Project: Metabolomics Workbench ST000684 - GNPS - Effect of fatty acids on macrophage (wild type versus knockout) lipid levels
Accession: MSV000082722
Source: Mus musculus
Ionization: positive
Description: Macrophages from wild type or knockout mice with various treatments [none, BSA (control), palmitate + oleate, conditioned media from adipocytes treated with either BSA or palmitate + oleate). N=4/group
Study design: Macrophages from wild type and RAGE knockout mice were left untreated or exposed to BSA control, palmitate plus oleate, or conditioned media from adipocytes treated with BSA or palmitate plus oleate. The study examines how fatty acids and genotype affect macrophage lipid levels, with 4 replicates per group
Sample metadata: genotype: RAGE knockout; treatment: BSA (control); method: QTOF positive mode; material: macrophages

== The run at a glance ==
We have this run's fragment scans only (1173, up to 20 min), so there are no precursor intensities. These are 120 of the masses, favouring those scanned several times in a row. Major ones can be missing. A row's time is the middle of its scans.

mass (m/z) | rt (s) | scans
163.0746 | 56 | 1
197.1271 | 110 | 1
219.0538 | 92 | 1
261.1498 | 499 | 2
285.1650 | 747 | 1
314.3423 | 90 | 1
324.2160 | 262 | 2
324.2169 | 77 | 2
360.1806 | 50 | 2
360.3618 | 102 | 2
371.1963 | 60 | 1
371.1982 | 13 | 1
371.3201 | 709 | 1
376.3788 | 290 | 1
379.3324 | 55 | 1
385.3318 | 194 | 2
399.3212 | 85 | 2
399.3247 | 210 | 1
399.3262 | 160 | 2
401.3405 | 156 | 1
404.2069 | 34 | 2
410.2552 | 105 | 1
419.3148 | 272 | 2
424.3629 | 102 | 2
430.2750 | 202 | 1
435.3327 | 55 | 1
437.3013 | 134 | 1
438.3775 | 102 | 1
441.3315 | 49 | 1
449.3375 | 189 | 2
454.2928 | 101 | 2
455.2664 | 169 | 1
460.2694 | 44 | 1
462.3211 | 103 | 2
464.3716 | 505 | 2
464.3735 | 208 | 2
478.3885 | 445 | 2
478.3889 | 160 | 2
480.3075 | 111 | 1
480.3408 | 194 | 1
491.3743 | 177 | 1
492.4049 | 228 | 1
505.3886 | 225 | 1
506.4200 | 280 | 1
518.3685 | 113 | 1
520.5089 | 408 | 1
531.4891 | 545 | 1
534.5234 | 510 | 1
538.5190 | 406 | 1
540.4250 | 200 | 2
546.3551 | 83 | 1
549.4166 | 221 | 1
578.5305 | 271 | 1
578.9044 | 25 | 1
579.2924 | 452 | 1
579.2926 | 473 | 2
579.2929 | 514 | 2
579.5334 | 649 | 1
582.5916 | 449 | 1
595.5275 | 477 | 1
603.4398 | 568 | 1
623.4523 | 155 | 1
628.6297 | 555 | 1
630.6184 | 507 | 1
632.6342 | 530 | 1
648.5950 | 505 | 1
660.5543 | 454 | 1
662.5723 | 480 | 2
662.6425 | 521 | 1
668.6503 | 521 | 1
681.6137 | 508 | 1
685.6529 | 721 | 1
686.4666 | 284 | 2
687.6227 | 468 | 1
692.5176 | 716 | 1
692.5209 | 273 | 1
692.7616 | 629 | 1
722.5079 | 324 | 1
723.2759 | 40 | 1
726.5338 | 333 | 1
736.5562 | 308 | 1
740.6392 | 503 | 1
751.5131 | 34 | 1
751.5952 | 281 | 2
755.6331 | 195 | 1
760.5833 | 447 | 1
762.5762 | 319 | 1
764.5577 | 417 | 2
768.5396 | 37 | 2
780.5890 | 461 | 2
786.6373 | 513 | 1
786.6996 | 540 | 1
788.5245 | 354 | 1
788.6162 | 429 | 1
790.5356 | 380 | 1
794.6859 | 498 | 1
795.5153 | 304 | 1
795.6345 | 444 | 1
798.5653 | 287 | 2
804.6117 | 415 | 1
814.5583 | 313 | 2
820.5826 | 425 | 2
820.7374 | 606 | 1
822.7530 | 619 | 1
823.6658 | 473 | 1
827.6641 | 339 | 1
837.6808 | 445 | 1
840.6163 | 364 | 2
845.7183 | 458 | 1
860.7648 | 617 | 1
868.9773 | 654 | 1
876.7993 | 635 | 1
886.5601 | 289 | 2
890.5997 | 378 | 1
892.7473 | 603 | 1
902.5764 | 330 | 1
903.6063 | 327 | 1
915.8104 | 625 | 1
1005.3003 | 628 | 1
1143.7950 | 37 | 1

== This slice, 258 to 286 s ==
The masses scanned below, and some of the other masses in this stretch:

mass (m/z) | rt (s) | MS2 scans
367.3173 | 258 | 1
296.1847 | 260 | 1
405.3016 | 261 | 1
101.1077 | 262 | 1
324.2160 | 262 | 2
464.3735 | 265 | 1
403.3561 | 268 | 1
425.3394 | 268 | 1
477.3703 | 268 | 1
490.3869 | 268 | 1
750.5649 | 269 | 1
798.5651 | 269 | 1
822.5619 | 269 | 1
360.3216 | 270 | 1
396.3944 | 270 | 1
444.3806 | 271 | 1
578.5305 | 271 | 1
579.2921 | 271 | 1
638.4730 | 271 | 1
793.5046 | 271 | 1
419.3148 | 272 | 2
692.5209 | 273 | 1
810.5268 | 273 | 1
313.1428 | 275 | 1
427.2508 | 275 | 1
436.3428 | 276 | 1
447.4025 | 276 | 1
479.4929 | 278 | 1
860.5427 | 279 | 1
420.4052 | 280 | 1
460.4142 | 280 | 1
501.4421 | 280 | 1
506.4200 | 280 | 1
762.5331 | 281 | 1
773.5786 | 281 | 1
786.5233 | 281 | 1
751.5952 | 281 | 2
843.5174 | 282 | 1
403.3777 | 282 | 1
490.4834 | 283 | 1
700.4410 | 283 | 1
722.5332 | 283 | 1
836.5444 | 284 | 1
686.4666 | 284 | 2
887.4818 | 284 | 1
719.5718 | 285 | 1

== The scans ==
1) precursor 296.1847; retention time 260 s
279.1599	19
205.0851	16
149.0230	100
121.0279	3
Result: Likely Dibutyl phthalate, CCCCOC(=O)c1ccccc1C(=O)OCCCC or a close isomer (C16H22O4, [M+NH4]+). Estimated probability 0.90.
Chance of each structure for C16H22O4 [M+NH4]+:
  Dibutyl phthalate, CCCCOC(=O)c1ccccc1C(=O)OCCCC: 0.45
  Diisobutyl phthalate, CC(C)COC(=O)c1ccccc1C(=O)OCC(C)C: 0.03
  other: 0.52
Peak formulas, by exact mass:
  m/z 149.0230 C8H5O3+
  m/z 279.1599 C16H23O4+ loss of NH3

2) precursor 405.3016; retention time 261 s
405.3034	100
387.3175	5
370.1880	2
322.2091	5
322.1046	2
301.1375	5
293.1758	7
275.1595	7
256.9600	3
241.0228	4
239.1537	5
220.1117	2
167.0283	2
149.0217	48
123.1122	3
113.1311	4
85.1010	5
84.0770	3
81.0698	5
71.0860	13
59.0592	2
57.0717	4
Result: Small ions: 85.1010 C6H13+, 81.0698 C6H9+, 71.0860 C5H11+.

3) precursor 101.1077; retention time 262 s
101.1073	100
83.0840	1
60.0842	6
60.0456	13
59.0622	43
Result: Tentative composition C5H13N2+. May be an in-source fragment.

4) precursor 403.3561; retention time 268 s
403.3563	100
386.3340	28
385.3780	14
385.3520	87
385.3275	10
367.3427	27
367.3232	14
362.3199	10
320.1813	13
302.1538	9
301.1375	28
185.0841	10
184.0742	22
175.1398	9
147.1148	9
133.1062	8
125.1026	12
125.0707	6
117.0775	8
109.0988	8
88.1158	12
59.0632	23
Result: Tentative composition C27H47O2+.

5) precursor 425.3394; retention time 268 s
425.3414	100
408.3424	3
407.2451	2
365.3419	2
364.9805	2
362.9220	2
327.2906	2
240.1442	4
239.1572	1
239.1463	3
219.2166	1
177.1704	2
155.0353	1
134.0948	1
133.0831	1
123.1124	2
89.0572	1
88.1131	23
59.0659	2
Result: Composition C27H46NaO2+; not identified further. Another ion of the same compound would help confirm this.

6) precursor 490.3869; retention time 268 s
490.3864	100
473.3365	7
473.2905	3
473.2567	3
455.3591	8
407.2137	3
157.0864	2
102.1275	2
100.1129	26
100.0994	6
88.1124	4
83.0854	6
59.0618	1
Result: Small ions: 157.0864 C8H13O3+, 102.1275 C6H16N+, 100.1129 C6H14N+, 88.1124 C5H14N+, 83.0854 C6H11+.

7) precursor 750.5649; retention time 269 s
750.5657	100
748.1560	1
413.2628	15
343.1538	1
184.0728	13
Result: Tentative composition C40H81NO9P+. Estimated probability 0.51. Likely class: Glycerophospholipids.
Peak formulas, by exact mass:
  m/z 184.0728 C5H15NO4P+
  m/z 413.2628 C19H42O7P+
  m/z 750.5657 C40H81NO9P+ precursor

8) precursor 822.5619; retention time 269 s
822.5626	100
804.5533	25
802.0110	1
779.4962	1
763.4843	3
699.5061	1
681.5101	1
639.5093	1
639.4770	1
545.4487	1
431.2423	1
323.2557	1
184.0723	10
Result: Probably PC 38:6;O, C46H80NO9P, as [M+H]+. Estimated probability 0.81.
Peak formulas, by exact mass:
  m/z 184.0723 C5H15NO4P+
  m/z 763.4843 C43H72O9P+ loss of C3H9N
  m/z 804.5533 C46H79NO8P+ loss of H2O
  m/z 822.5626 C46H81NO9P+ precursor

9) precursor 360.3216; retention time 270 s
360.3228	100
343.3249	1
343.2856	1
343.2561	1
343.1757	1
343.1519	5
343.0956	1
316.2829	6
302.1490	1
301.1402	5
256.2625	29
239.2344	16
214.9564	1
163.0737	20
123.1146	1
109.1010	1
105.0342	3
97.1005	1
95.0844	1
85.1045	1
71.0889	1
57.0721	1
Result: Tentative composition C22H43NNaO+. Another ion of the same compound would help confirm this.

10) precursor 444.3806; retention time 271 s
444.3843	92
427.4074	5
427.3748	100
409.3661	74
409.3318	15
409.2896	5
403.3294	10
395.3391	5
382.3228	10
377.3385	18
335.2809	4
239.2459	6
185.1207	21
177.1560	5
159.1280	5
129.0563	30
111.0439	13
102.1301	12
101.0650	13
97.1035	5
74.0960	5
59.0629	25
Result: Small ions: 74.0960 C4H12N+. Formula candidates: C24H50N3O4+ 0.16.

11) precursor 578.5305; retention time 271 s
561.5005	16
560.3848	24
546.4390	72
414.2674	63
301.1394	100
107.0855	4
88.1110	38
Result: Neutral losses: NH3 to 561.5005. Small ions: 88.1110 C5H14N+.

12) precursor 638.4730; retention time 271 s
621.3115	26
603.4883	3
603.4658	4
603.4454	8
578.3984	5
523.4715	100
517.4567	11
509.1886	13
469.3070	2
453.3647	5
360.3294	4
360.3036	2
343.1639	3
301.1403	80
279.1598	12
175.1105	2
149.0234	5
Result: Tentative composition C33H69NO8P+.

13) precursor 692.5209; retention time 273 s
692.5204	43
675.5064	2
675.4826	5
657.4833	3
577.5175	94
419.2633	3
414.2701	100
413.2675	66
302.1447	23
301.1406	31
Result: Tentative composition C37H75NO8P+. Estimated probability 0.82. Likely class: Glycerophospholipids.
Peak formulas, by exact mass:
  m/z 301.1406 C11H26O7P+
  m/z 413.2675 C19H42O7P+
  m/z 692.5204 C37H75NO8P+ precursor

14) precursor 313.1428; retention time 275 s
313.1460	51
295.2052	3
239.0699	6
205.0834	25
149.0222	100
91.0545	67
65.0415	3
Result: Small ions: 91.0545 C7H7+. Formula candidates: C14H22ClN4O2+ 0.11.

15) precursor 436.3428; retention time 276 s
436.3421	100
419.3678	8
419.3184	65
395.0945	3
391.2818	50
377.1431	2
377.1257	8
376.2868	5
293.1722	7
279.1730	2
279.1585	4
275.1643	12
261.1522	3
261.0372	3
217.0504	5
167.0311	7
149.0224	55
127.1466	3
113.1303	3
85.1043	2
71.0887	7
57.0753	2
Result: Tentative composition C26H46NO4+. Another ion of the same compound would help confirm this. Estimated probability 0.88.
Peak formulas, by exact mass:
  m/z 149.0224 C8H5O3+
  m/z 279.1585 C16H23O4+
  m/z 293.1722 C17H25O4+
  m/z 391.2818 C24H39O4+ loss of C2H7N
  m/z 436.3421 C26H46NO4+ precursor

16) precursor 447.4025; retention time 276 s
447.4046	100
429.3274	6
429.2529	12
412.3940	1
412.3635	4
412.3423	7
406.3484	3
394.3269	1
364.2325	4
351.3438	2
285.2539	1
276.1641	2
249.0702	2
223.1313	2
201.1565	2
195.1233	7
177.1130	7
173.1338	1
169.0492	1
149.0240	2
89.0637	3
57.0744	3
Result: Neutral losses: H2O + NH3 to 412.3635.

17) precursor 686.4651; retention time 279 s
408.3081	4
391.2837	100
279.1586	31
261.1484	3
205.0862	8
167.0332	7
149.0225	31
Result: Formula candidates: C40H64NO8+ 0.16.

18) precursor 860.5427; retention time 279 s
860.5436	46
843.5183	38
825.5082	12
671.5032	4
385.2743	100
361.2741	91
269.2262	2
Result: Tentative composition C48H79NO10P+.
Peak formulas, by exact mass:
  m/z 361.2741 C23H37O3+
  m/z 385.2743 C25H37O3+
  m/z 825.5082 C48H74O9P+ loss of H2O + NH3
  m/z 843.5183 C48H76O10P+ loss of NH3
  m/z 860.5436 C48H79NO10P+ precursor

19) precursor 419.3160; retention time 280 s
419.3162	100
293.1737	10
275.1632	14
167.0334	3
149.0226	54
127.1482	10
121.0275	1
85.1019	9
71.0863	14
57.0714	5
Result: [M+H]+ of C26H42O4; a weak lead is Diisononyl phthalate, CC(C)CCCCCCOC(=O)c1ccccc1C(=O)OCCCCCCC(C)C or something close to it. Estimated probability 0.63. Likely class: Benzene and substituted derivatives.
Peak formulas, by exact mass:
  m/z 71.0863 C5H11+
  m/z 85.1019 C6H13+
  m/z 127.1482 C9H19+
  m/z 149.0226 C8H5O3+
  m/z 167.0334 C8H7O4+
  m/z 275.1632 C17H23O3+
  m/z 293.1737 C17H25O4+
  m/z 419.3162 C26H43O4+ precursor

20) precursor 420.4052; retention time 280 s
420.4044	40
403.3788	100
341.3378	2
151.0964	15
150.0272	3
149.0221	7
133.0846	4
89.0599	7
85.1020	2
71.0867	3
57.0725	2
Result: Likely formula C24H50O4 ([M+NH4]+, ion C24H54NO4+). Estimated probability 0.92.
Peak formulas, by exact mass:
  m/z 151.0964 C6H15O4+
  m/z 403.3788 C24H51O4+ loss of NH3
  m/z 420.4044 C24H54NO4+ precursor

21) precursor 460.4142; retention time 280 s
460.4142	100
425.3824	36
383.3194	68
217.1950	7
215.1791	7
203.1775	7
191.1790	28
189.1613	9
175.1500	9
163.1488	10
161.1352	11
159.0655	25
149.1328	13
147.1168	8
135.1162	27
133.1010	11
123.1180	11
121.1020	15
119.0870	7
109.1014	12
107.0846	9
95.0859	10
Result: Likely formula C30H50O2 ([M+NH4]+, ion C30H54NO2+).

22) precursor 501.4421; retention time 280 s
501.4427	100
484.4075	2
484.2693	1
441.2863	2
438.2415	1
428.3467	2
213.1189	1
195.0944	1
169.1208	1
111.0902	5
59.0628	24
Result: Composition C32H57N2O2+; not identified further. Another ion of the same compound would help confirm this.

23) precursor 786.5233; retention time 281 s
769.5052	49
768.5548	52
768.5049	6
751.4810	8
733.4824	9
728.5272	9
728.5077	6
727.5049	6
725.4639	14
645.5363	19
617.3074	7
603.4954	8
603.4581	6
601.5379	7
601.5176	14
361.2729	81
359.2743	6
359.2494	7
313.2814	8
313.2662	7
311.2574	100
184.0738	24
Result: Composition C42H77NO10P+; not identified further. Estimated probability 0.98. Likely class: Glycerophospholipids.
Peak formulas, by exact mass:
  m/z 184.0738 C5H15NO4P+
  m/z 311.2574 C19H35O3+
  m/z 359.2743 C27H35+
  m/z 361.2729 C23H37O3+
  m/z 601.5176 C39H69O4+
  m/z 601.5379 C36H73O6+
  m/z 603.4581 C37H63O6+
  m/z 603.4954 C38H67O5+
  m/z 645.5363 C41H74O3P+
  m/z 725.4639 C39H68NO9P+•
  m/z 733.4824 C42H70O8P+ loss of 2 H2O + NH3
  m/z 769.5052 C42H74O10P+ loss of NH3

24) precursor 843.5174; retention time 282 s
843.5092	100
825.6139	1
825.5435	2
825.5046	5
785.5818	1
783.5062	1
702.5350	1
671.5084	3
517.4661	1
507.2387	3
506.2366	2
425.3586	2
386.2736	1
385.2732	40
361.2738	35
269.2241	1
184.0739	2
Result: Tentative composition C48H76O10P+.
Peak formulas, by exact mass:
  m/z 361.2738 C23H37O3+
  m/z 507.2387 C30H35O7+
  m/z 825.5046 C48H74O9P+ loss of H2O
  m/z 843.5092 C48H76O10P+ precursor

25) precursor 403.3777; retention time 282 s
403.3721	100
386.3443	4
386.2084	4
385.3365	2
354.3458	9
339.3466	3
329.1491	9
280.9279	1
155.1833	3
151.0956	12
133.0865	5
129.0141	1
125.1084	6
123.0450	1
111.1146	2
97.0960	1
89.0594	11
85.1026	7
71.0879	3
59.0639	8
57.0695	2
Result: Comes out with scan 20, and together they fit one molecule, C24H50O4, as [M+NH4]+ there and [M+H]+ here. From this scan alone: Small ions: 133.0865 C6H13O3+, 89.0594 C4H9O2+, 57.0695 C4H9+.

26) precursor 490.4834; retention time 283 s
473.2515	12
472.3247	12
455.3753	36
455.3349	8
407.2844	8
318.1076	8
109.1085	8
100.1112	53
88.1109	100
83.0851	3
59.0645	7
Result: Small ions: 100.1112 C6H14N+, 88.1109 C5H14N+.

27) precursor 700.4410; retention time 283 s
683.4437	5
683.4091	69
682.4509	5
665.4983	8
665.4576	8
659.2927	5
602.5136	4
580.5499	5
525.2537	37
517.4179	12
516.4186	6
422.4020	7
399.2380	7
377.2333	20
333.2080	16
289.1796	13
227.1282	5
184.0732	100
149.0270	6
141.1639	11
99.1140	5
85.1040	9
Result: Small ions: 141.1639 C10H21+.

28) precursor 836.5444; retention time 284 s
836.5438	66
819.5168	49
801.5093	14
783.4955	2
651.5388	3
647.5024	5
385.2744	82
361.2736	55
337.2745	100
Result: Likely formula C46H75O10P ([M+NH4]+, ion C46H79NO10P+). Estimated probability 0.99. Likely class: Glycerophospholipids.
Peak formulas, by exact mass:
  m/z 337.2745 C21H37O3+
  m/z 361.2736 C23H37O3+
  m/z 385.2744 C25H37O3+
  m/z 801.5093 C46H74O9P+ loss of H2O + NH3
  m/z 819.5168 C46H76O10P+ loss of NH3
  m/z 836.5438 C46H79NO10P+ precursor

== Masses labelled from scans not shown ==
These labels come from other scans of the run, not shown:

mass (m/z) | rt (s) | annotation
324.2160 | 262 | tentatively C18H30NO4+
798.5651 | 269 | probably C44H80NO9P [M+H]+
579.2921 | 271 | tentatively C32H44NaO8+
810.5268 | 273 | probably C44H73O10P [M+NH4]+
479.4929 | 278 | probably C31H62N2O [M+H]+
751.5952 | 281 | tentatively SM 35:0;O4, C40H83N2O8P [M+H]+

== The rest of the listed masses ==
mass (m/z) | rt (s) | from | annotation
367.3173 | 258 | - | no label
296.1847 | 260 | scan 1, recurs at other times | likely Dibutyl phthalate or an isomer, C16H22O4 [M+NH4]+, usually a lab contaminant (perhaps background, or a peak's tail)
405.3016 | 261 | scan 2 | no label
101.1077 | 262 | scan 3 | tentatively C5H13N2+
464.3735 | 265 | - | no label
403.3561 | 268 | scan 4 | tentatively C27H47O2+
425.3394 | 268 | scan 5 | probably C27H46NaO2+
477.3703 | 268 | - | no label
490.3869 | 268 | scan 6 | no label
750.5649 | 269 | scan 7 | tentatively C40H81NO9P+
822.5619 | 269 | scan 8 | likely PC 38:6;O, C46H80NO9P [M+H]+
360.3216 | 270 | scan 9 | tentatively C22H43NNaO+
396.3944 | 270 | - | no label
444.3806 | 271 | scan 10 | no label
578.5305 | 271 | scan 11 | no label
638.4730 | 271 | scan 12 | tentatively C33H69NO8P+
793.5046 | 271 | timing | probably [M+H]+ of the molecule that gives 810.5268 (C44H73O10P)
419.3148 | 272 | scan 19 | tentatively Diisononyl phthalate or an isomer, C26H42O4 [M+H]+, usually a lab contaminant
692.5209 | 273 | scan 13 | tentatively C37H75NO8P+
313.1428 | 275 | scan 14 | no label
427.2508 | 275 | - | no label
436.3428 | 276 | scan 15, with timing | probably [M+NH4]+ of the molecule that gives 419.3148 (tentatively Diisononyl phthalate or an isomer), usually a lab contaminant
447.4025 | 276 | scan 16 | no label
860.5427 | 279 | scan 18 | tentatively C48H79NO10P+
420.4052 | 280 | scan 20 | probably C24H50O4 [M+NH4]+
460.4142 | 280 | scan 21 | probably C30H50O2 [M+NH4]+
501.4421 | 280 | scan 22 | probably C32H57N2O2+
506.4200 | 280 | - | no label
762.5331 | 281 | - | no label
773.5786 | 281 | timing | probably [M+Na]+ of the molecule that gives 751.5952 (tentatively SM 35:0;O4)
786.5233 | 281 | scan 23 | C42H77NO10P+
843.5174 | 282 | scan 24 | tentatively C48H76O10P+
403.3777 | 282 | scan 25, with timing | probably [M+H]+ of the molecule that gives 420.4052 (C24H50O4)
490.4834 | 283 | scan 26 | no label
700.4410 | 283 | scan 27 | no label
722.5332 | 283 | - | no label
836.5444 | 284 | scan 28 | probably C46H75O10P [M+NH4]+
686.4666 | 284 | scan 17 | no label
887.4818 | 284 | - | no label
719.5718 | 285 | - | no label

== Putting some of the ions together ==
- At 272 s, 2 masses probably come from one molecule, tentatively Diisononyl phthalate or an isomer (C26H42O4), usually a lab contaminant: 419.3148 [M+H]+ and 436.3428 [M+NH4]+.
- At 273 s, 2 masses probably come from one molecule, C44H73O10P: 810.5268 [M+NH4]+ and 793.5046 [M+H]+.
- At 280 s, 2 masses probably come from one molecule, C24H50O4: 420.4052 [M+NH4]+ and 403.3777 [M+H]+.
- At 281 s, 2 masses probably come from one molecule, tentatively SM 35:0;O4 (C40H83N2O8P): 751.5952 [M+H]+ and 773.5786 [M+Na]+.